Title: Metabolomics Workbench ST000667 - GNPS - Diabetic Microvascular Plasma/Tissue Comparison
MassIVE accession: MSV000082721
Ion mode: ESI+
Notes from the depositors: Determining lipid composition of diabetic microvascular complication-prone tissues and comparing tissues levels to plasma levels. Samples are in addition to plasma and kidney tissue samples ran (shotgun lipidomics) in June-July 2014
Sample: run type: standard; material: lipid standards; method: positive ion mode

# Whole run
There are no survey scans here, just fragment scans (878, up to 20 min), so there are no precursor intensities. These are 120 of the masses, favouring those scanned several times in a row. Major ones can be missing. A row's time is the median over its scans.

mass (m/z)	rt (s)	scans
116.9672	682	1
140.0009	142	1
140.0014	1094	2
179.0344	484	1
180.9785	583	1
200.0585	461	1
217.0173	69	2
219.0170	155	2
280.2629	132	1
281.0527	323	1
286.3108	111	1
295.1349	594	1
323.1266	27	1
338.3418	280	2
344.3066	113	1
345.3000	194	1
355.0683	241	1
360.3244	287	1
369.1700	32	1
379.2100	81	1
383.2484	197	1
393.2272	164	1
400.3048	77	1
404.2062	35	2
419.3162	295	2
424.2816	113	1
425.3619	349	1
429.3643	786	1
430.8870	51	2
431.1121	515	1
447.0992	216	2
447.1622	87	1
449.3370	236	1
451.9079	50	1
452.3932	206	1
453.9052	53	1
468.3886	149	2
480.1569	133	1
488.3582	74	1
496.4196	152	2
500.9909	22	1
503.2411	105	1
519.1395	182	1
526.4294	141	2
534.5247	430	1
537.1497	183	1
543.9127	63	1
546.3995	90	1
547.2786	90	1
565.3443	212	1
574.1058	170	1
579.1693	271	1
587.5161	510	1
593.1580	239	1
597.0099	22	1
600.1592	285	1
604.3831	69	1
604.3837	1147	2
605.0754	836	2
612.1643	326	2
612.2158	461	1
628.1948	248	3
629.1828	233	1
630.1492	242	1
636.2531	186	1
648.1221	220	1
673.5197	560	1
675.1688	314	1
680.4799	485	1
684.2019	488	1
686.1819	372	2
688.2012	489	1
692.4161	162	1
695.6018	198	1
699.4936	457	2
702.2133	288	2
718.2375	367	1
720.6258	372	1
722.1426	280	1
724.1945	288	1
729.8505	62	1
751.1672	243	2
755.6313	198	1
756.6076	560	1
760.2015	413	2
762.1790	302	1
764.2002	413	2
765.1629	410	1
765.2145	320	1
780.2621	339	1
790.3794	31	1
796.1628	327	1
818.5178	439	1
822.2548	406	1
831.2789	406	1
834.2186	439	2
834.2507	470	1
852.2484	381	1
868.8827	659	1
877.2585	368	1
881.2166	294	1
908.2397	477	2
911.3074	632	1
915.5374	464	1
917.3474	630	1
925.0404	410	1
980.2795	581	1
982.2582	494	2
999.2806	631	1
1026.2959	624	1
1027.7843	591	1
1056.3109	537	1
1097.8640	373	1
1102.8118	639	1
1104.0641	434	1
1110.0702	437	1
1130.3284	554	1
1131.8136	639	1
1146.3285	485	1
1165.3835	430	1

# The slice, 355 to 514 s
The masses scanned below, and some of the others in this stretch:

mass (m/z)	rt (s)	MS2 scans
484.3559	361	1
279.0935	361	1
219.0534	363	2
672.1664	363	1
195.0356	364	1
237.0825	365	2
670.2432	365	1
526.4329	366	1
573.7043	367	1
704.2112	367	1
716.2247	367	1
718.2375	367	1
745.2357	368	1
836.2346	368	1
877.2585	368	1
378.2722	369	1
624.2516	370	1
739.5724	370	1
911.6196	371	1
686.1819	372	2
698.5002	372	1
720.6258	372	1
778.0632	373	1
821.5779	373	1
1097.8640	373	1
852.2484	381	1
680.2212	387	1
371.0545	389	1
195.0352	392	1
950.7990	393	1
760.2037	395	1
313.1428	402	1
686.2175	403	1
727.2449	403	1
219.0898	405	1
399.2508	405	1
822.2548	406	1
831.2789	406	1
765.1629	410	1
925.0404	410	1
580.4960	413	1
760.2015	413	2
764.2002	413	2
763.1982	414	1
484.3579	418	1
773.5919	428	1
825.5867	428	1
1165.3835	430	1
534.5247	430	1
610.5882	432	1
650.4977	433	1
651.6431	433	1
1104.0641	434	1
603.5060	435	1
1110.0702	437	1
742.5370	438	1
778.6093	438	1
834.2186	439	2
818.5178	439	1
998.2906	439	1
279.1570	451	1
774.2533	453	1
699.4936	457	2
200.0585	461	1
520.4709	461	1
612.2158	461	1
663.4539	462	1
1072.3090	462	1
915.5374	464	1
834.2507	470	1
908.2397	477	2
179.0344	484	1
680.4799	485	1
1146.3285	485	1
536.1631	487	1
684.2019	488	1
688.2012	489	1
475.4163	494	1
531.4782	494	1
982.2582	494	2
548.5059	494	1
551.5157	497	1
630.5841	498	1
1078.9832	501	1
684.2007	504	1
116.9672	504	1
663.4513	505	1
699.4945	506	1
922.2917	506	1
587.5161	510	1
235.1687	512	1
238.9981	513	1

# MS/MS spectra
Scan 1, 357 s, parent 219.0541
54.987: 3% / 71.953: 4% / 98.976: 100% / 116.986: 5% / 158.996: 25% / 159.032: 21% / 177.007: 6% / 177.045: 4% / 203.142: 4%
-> Reads as metal adduct ion.

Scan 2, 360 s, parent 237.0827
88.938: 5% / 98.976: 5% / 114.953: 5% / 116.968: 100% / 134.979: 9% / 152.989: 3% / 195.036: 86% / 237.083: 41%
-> Reads as inorganic or metal-containing ion.

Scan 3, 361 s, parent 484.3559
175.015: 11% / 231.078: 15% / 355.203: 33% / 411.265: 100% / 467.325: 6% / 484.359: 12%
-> Ranked ion formulas (unconfirmed): C27H51NO4P+, score 0.73. If right, neutral C27H50NO4P, [M+H]+. Under C27H51NO4P+: assigned ions: 467.325 C27H48O4P+, 411.265 C23H40O4P+, 355.203 C19H32O4P+, 175.015 C6H8O4P+.

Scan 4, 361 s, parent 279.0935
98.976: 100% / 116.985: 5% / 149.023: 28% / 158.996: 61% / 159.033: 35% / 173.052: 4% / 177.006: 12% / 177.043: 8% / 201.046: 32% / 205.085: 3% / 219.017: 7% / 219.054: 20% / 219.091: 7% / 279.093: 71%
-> Reads as metal adduct ion.

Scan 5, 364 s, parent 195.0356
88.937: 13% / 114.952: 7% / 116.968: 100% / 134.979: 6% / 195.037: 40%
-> Reads as inorganic or metal-containing ion.

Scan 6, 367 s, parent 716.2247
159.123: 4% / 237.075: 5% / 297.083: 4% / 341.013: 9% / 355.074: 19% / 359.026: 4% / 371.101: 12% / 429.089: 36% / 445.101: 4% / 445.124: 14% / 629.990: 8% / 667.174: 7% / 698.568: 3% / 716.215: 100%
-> Reads as siloxane background ion.

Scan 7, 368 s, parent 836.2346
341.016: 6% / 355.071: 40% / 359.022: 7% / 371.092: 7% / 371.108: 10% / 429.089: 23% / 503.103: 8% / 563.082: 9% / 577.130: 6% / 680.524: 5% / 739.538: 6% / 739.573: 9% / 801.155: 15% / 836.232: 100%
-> Reads as siloxane background ion. This scan alone may not settle the call.

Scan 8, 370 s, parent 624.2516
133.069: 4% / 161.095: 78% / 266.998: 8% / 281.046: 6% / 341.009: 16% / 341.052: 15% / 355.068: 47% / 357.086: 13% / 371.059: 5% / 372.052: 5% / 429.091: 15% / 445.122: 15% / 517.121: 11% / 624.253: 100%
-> Reads as siloxane background ion. This scan alone may not settle the call.

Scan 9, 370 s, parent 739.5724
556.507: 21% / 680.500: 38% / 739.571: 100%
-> Ion C40H81N2NaO6P+, likely [M+Na]+ of C40H81N2O6P; structure open.
Fragment ions: 680.500: C37H72NNaO6P+ loss of C3H9N; 739.571: C40H81N2NaO6P+ precursor

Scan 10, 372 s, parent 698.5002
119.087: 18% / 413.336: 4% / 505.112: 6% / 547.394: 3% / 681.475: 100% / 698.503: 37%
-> Tentative composition C42H68NO7+.
Possible structures for C42H64O7 [M+NH4]+ (probability): CCCCCCCCCCCCCCCCCC(=O)OCC(O)C1OC(c2ccc(C)c(C)c2)OC2COC(c3ccc(C)c(C)c3)OC21 (0.14); something else (0.86)
Fragment ions: 119.087: C9H11+; 681.475: C42H65O7+ loss of NH3; 698.503: C42H68NO7+ precursor

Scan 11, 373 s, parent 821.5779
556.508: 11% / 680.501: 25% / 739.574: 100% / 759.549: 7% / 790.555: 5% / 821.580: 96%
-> Tentative composition C44H83N2NaO8P+. Another ion of the same compound would help confirm this.

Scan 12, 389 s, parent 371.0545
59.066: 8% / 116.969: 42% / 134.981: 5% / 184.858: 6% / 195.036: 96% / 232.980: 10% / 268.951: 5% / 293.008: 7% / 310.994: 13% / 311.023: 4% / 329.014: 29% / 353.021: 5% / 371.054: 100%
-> Reads as metal adduct ion. This scan alone may not settle the call.

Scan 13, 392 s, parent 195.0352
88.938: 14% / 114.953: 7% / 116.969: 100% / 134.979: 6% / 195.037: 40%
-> Reads as inorganic or metal-containing ion.

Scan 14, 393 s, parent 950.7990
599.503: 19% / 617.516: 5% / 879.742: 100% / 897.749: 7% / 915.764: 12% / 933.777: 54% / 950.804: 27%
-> Tentative composition C57H108NO9+.
Fragment ions: 617.516: C39H69O5+; 879.742: C57H99O6+; 897.749: C57H101O7+ loss of 2 H2O + NH3; 915.764: C57H103O8+ loss of H2O + NH3; 933.777: C57H105O9+ loss of NH3; 950.804: C57H108NO9+ precursor

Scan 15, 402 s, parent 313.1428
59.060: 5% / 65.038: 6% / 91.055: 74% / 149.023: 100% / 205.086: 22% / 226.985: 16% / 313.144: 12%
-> [M+H]+ of C19H20O4; probably Benzyl butyl phthalate, CCCCOC(=O)c1ccccc1C(=O)OCc1ccccc1 or a near isomer. Class: Benzene and substituted derivatives.
Possible structures for C19H20O4 [M+H]+ (probability): Benzyl butyl phthalate, CCCCOC(=O)c1ccccc1C(=O)OCc1ccccc1 (0.45); something else (0.55)
Fragment ions: 65.038: C5H5+; 91.055: C7H7+; 149.023: C8H5O3+ loss of C11H16O; 205.086: C12H13O3+ loss of C7H8O; 313.144: C19H21O4+ precursor

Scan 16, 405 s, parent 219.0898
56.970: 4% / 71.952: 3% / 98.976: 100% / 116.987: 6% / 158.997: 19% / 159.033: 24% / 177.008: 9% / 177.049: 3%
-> Reads as metal adduct ion.

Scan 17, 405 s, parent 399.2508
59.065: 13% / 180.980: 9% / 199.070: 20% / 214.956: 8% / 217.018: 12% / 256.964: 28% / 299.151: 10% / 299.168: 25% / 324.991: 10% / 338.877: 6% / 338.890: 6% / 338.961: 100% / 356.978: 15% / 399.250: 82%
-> Tentative composition C18H40O7P+. Some main peaks are unassigned, so the spectrum may be mixed.

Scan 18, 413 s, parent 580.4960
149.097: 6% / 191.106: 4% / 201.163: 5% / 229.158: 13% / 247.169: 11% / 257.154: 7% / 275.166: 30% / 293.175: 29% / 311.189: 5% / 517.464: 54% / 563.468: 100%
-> Ion C35H66NO5+, likely [M+NH4]+ of C35H62O5; structure open.
Fragment ions: 149.097: C10H13O+; 191.106: C12H15O2+; 201.163: C15H21+; 229.158: C16H21O+; 247.169: C16H23O2+; 257.154: C17H21O2+; 275.166: C17H23O3+; 293.175: C17H25O4+; 517.464: C34H61O3+ loss of CH5NO2; 563.468: C35H63O5+ loss of NH3

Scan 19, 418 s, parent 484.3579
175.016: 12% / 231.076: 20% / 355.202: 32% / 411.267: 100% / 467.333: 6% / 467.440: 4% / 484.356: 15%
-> Ranked ion formulas (unconfirmed): C27H51NO4P+, score 0.76; C27H50NO6+, score 0.22. Under C27H51NO4P+: fragments: 467.333 C27H48O4P+, 411.267 C23H40O4P+, 355.202 C19H32O4P+, 231.076 C10H16O4P+.

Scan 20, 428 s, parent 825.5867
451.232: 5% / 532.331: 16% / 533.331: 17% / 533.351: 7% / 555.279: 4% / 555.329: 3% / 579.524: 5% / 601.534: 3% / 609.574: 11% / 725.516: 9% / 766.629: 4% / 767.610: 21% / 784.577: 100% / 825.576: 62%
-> Tentative composition C48H83NaO7P+. Another ion of the same compound would help confirm this.
Fragment ions: 533.331: C29H51NaO5P+; 555.279: C30H45NaO6P+; 825.576: C48H83NaO7P+ precursor

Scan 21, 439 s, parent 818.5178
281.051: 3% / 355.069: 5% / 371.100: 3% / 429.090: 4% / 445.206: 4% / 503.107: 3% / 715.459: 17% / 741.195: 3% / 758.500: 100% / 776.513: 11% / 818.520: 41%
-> Precursor loses C2H2O to 776.513, C2H4O2 to 758.500.

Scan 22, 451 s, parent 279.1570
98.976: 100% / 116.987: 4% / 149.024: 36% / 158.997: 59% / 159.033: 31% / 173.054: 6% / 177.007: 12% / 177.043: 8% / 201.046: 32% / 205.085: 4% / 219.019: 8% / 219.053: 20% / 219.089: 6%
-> Probably not a sample metabolite as such: calcium adduct ion, CaC10H27N2O4+.

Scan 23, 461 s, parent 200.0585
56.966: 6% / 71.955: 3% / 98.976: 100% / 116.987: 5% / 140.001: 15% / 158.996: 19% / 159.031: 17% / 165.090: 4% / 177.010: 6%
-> Probably not a sample metabolite as such: calcium adduct ion, CaC7H14NO3+.

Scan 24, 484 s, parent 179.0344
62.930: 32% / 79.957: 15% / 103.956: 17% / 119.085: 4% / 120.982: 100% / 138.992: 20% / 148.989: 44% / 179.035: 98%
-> Probably not a sample metabolite as such: iron adduct ion, FeC3H13N3O2+.

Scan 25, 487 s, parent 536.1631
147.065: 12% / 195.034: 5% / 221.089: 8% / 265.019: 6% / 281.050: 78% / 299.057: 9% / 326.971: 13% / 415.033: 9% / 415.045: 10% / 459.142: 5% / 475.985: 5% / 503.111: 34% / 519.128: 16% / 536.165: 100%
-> Reads as siloxane background ion.

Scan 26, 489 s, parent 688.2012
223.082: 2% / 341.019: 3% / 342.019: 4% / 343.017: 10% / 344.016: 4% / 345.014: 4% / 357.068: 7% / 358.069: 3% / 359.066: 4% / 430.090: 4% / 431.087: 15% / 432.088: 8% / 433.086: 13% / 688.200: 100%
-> Ranked ion formulas (unconfirmed): C36H34NO13+, score 0.22; C34H35NNaO13+, score 0.10.

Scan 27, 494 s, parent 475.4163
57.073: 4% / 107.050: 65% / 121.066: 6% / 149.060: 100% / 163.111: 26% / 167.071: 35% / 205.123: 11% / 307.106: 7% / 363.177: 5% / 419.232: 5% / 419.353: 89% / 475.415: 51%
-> [M+H]+ of C31H54O3; a weak lead is octadecyl 3-(3-tert-butyl-4-hydroxyphenyl)propanoate, CCCCCCCCCCCCCCCCCCOC(=O)CCc1ccc(O)c(C(C)(C)C)c1 or something close to it. Class: Fatty Acyls.
Fragment ions: 107.050: C7H7O+; 121.066: C8H9O+; 149.060: C9H9O2+; 163.111: C11H15O+; 167.071: C9H11O3+; 205.123: C13H17O2+; 419.353: C27H47O3+ loss of C4H8; 475.415: C31H55O3+ precursor

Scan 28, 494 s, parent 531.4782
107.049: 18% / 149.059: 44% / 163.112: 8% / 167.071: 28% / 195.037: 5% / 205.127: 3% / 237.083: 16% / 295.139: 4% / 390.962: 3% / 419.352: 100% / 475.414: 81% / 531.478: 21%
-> [M+H]+ of C35H62O3; probably Irganox 1076, CCCCCCCCCCCCCCCCCCOC(=O)CCc1cc(C(C)(C)C)c(O)c(C(C)(C)C)c1 or a near isomer. Class: Fatty Acyls.
Fragment ions: 107.049: C7H7O+; 149.059: C9H9O2+; 163.112: C11H15O+; 167.071: C9H11O3+; 419.352: C27H47O3+ loss of C8H16; 475.414: C31H55O3+ loss of C4H8; 531.478: C35H63O3+ precursor

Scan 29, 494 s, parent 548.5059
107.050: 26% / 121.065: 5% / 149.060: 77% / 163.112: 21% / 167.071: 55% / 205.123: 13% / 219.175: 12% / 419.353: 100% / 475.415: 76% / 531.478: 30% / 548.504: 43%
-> Appears at about the same time as scan 28, and together they fit one molecule, C35H62O3, as [M+H]+ there and [M+NH4]+ here. [M+NH4]+ of C35H62O3; probably Irganox 1076, CCCCCCCCCCCCCCCCCCOC(=O)CCc1cc(C(C)(C)C)c(O)c(C(C)(C)C)c1 or a near isomer.
Fragment ions: 107.050: C7H7O+; 121.065: C8H9O+; 149.060: C9H9O2+; 163.112: C11H15O+; 167.071: C9H11O3+; 205.123: C13H17O2+; 219.175: C15H23O+; 419.353: C27H47O3+ loss of C8H19N; 475.415: C31H55O3+ loss of C4H11N; 531.478: C35H63O3+ loss of NH3; 548.504: C35H66NO3+ precursor

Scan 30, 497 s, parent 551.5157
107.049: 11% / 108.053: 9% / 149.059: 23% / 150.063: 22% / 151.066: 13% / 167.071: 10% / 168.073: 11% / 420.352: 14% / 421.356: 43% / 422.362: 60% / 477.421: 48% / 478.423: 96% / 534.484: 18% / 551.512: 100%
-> Ranked ion formulas (unconfirmed): C34H67N2O3+, score 0.46.

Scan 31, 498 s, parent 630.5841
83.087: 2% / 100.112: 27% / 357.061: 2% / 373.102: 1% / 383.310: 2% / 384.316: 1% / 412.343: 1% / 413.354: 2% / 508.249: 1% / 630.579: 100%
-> Likely the lipid Cer 39:1;O2 (C39H77NO3, [M+Na]+). Another ion of the same compound would help confirm this.
Fragment ions: 83.087: C6H11+; 100.112: C6H14N+; 630.579: C39H77NNaO3+ precursor

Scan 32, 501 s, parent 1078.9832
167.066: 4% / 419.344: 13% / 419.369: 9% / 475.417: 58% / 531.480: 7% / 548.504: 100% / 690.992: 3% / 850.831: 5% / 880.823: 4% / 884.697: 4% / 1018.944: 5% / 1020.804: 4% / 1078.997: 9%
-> Composition C70H128NO6+; not identified further. Another ion of the same compound would help confirm this.

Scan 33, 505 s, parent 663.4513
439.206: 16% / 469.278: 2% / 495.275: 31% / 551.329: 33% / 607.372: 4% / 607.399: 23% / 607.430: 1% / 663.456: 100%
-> Likely Tris(2,4-di-tert-butylphenyl)phosphate, CC(C)(C)c1ccc(OP(=O)(Oc2ccc(C(C)(C)C)cc2C(C)(C)C)Oc2ccc(C(C)(C)C)cc2C(C)(C)C)c(C(C)(C)C)c1 (C42H63O4P, [M+H]+).
Possible structures for C42H63O4P [M+H]+ (probability): Tris(2,4-di-tert-butylphenyl)phosphate, CC(C)(C)c1ccc(OP(=O)(Oc2ccc(C(C)(C)C)cc2C(C)(C)C)Oc2ccc(C(C)(C)C)cc2C(C)(C)C)c(C(C)(C)C)c1 (0.79); tris(3,5-ditert-butylphenyl) phosphate, CC(C)(C)c1cc(OP(=O)(Oc2cc(C(C)(C)C)cc(C(C)(C)C)c2)Oc2cc(C(C)(C)C)cc(C(C)(C)C)c2)cc(C(C)(C)C)c1 (0.04); something else (0.17)
Fragment ions: 439.206: C26H32O4P+; 551.329: C34H48O4P+ loss of C8H16; 607.399: C38H56O4P+ loss of C4H8; 663.456: C42H64O4P+ precursor

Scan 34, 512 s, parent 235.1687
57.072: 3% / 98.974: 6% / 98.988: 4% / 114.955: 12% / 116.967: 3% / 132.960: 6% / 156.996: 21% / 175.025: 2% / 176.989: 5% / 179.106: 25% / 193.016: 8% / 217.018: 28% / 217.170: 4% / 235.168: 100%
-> Ion C15H23O2+, likely [M+H]+ of C15H22O2; structure open.

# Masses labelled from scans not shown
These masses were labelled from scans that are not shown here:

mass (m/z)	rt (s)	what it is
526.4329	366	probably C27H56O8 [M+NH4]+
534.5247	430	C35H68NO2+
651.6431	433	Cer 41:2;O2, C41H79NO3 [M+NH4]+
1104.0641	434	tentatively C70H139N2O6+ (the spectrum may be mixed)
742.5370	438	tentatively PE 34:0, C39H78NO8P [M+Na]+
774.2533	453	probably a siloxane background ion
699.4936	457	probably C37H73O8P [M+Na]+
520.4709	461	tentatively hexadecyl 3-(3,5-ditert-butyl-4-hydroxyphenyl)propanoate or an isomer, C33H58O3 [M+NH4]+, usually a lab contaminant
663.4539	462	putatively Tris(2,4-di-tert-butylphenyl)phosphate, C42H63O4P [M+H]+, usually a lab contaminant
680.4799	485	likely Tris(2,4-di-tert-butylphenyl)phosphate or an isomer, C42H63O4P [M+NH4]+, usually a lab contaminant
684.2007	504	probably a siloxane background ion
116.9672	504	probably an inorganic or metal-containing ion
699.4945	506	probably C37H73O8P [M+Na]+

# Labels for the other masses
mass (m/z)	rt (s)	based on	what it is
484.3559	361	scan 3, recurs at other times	unlabelled (perhaps background, or a peak's tail)
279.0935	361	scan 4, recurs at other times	probably a metal adduct ion (perhaps background, or a peak's tail)
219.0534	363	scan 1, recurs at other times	probably a metal adduct ion (perhaps background, or a peak's tail)
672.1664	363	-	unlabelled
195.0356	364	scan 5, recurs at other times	probably an inorganic or metal-containing ion (perhaps background, or a peak's tail)
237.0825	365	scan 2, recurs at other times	probably an inorganic or metal-containing ion (perhaps background, or a peak's tail)
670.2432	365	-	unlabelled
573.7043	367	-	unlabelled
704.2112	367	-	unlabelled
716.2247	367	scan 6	probably a siloxane background ion
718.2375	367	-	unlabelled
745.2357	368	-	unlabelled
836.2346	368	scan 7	probably a siloxane background ion
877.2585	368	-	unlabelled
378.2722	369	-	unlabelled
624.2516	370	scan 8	probably a siloxane background ion
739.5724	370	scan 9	probably C40H81N2O6P [M+Na]+
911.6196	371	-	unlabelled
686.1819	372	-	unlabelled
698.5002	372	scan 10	tentatively C42H68NO7+
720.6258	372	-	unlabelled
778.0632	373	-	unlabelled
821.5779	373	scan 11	tentatively C44H83N2NaO8P+
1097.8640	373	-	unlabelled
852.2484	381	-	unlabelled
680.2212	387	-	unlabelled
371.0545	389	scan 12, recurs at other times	probably a metal adduct ion (perhaps background, or a peak's tail)
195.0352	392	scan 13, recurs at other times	probably an inorganic or metal-containing ion (perhaps background, or a peak's tail)
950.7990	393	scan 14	tentatively C57H108NO9+
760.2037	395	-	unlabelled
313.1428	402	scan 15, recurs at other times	likely Benzyl butyl phthalate or an isomer, C19H20O4 [M+H]+, usually a lab contaminant (perhaps background, or a peak's tail)
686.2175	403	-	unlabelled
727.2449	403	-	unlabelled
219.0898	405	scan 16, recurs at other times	probably a metal adduct ion (perhaps background, or a peak's tail)
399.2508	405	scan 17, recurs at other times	tentatively C18H40O7P+ (the spectrum may be mixed) (perhaps background, or a peak's tail)
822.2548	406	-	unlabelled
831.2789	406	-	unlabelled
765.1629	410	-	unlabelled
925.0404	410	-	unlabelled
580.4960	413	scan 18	probably C35H62O5 [M+NH4]+
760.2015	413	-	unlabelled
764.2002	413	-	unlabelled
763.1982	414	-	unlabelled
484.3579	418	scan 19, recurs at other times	unlabelled (perhaps background, or a peak's tail)
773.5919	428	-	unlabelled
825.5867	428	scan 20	tentatively C48H83NaO7P+
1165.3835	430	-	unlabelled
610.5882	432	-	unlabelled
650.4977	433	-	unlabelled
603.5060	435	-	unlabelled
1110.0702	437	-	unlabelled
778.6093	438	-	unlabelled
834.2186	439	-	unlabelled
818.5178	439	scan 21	unlabelled
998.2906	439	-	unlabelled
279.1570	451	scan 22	probably a calcium adduct ion
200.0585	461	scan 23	probably a calcium adduct ion
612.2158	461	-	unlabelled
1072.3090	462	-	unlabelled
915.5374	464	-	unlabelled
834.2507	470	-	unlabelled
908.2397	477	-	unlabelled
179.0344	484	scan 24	probably an iron adduct ion
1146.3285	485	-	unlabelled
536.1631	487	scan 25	probably a siloxane background ion
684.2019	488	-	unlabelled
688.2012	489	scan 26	unlabelled
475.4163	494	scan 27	tentatively octadecyl 3-(3-tert-butyl-4-hydroxyphenyl)propanoate or an isomer, C31H54O3 [M+H]+, usually a lab contaminant
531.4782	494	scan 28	likely Irganox 1076 or an isomer, C35H62O3 [M+H]+, usually a lab contaminant
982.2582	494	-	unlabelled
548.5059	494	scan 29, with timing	probably [M+NH4]+ of the molecule that gives 531.4782 (likely Irganox 1076 or an isomer), usually a lab contaminant
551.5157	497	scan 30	unlabelled
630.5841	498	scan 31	likely Cer 39:1;O2, C39H77NO3 [M+Na]+
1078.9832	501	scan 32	probably C70H128NO6+
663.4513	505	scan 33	likely Tris(2,4-di-tert-butylphenyl)phosphate, C42H63O4P [M+H]+, usually a lab contaminant
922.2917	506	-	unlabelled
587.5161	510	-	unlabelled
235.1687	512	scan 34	probably C15H22O2 [M+H]+
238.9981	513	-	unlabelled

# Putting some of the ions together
- At 494 s, 2 masses probably come from one molecule, likely Irganox 1076 or an isomer (C35H62O3), usually a lab contaminant: 531.4782 [M+H]+ and 548.5059 [M+NH4]+.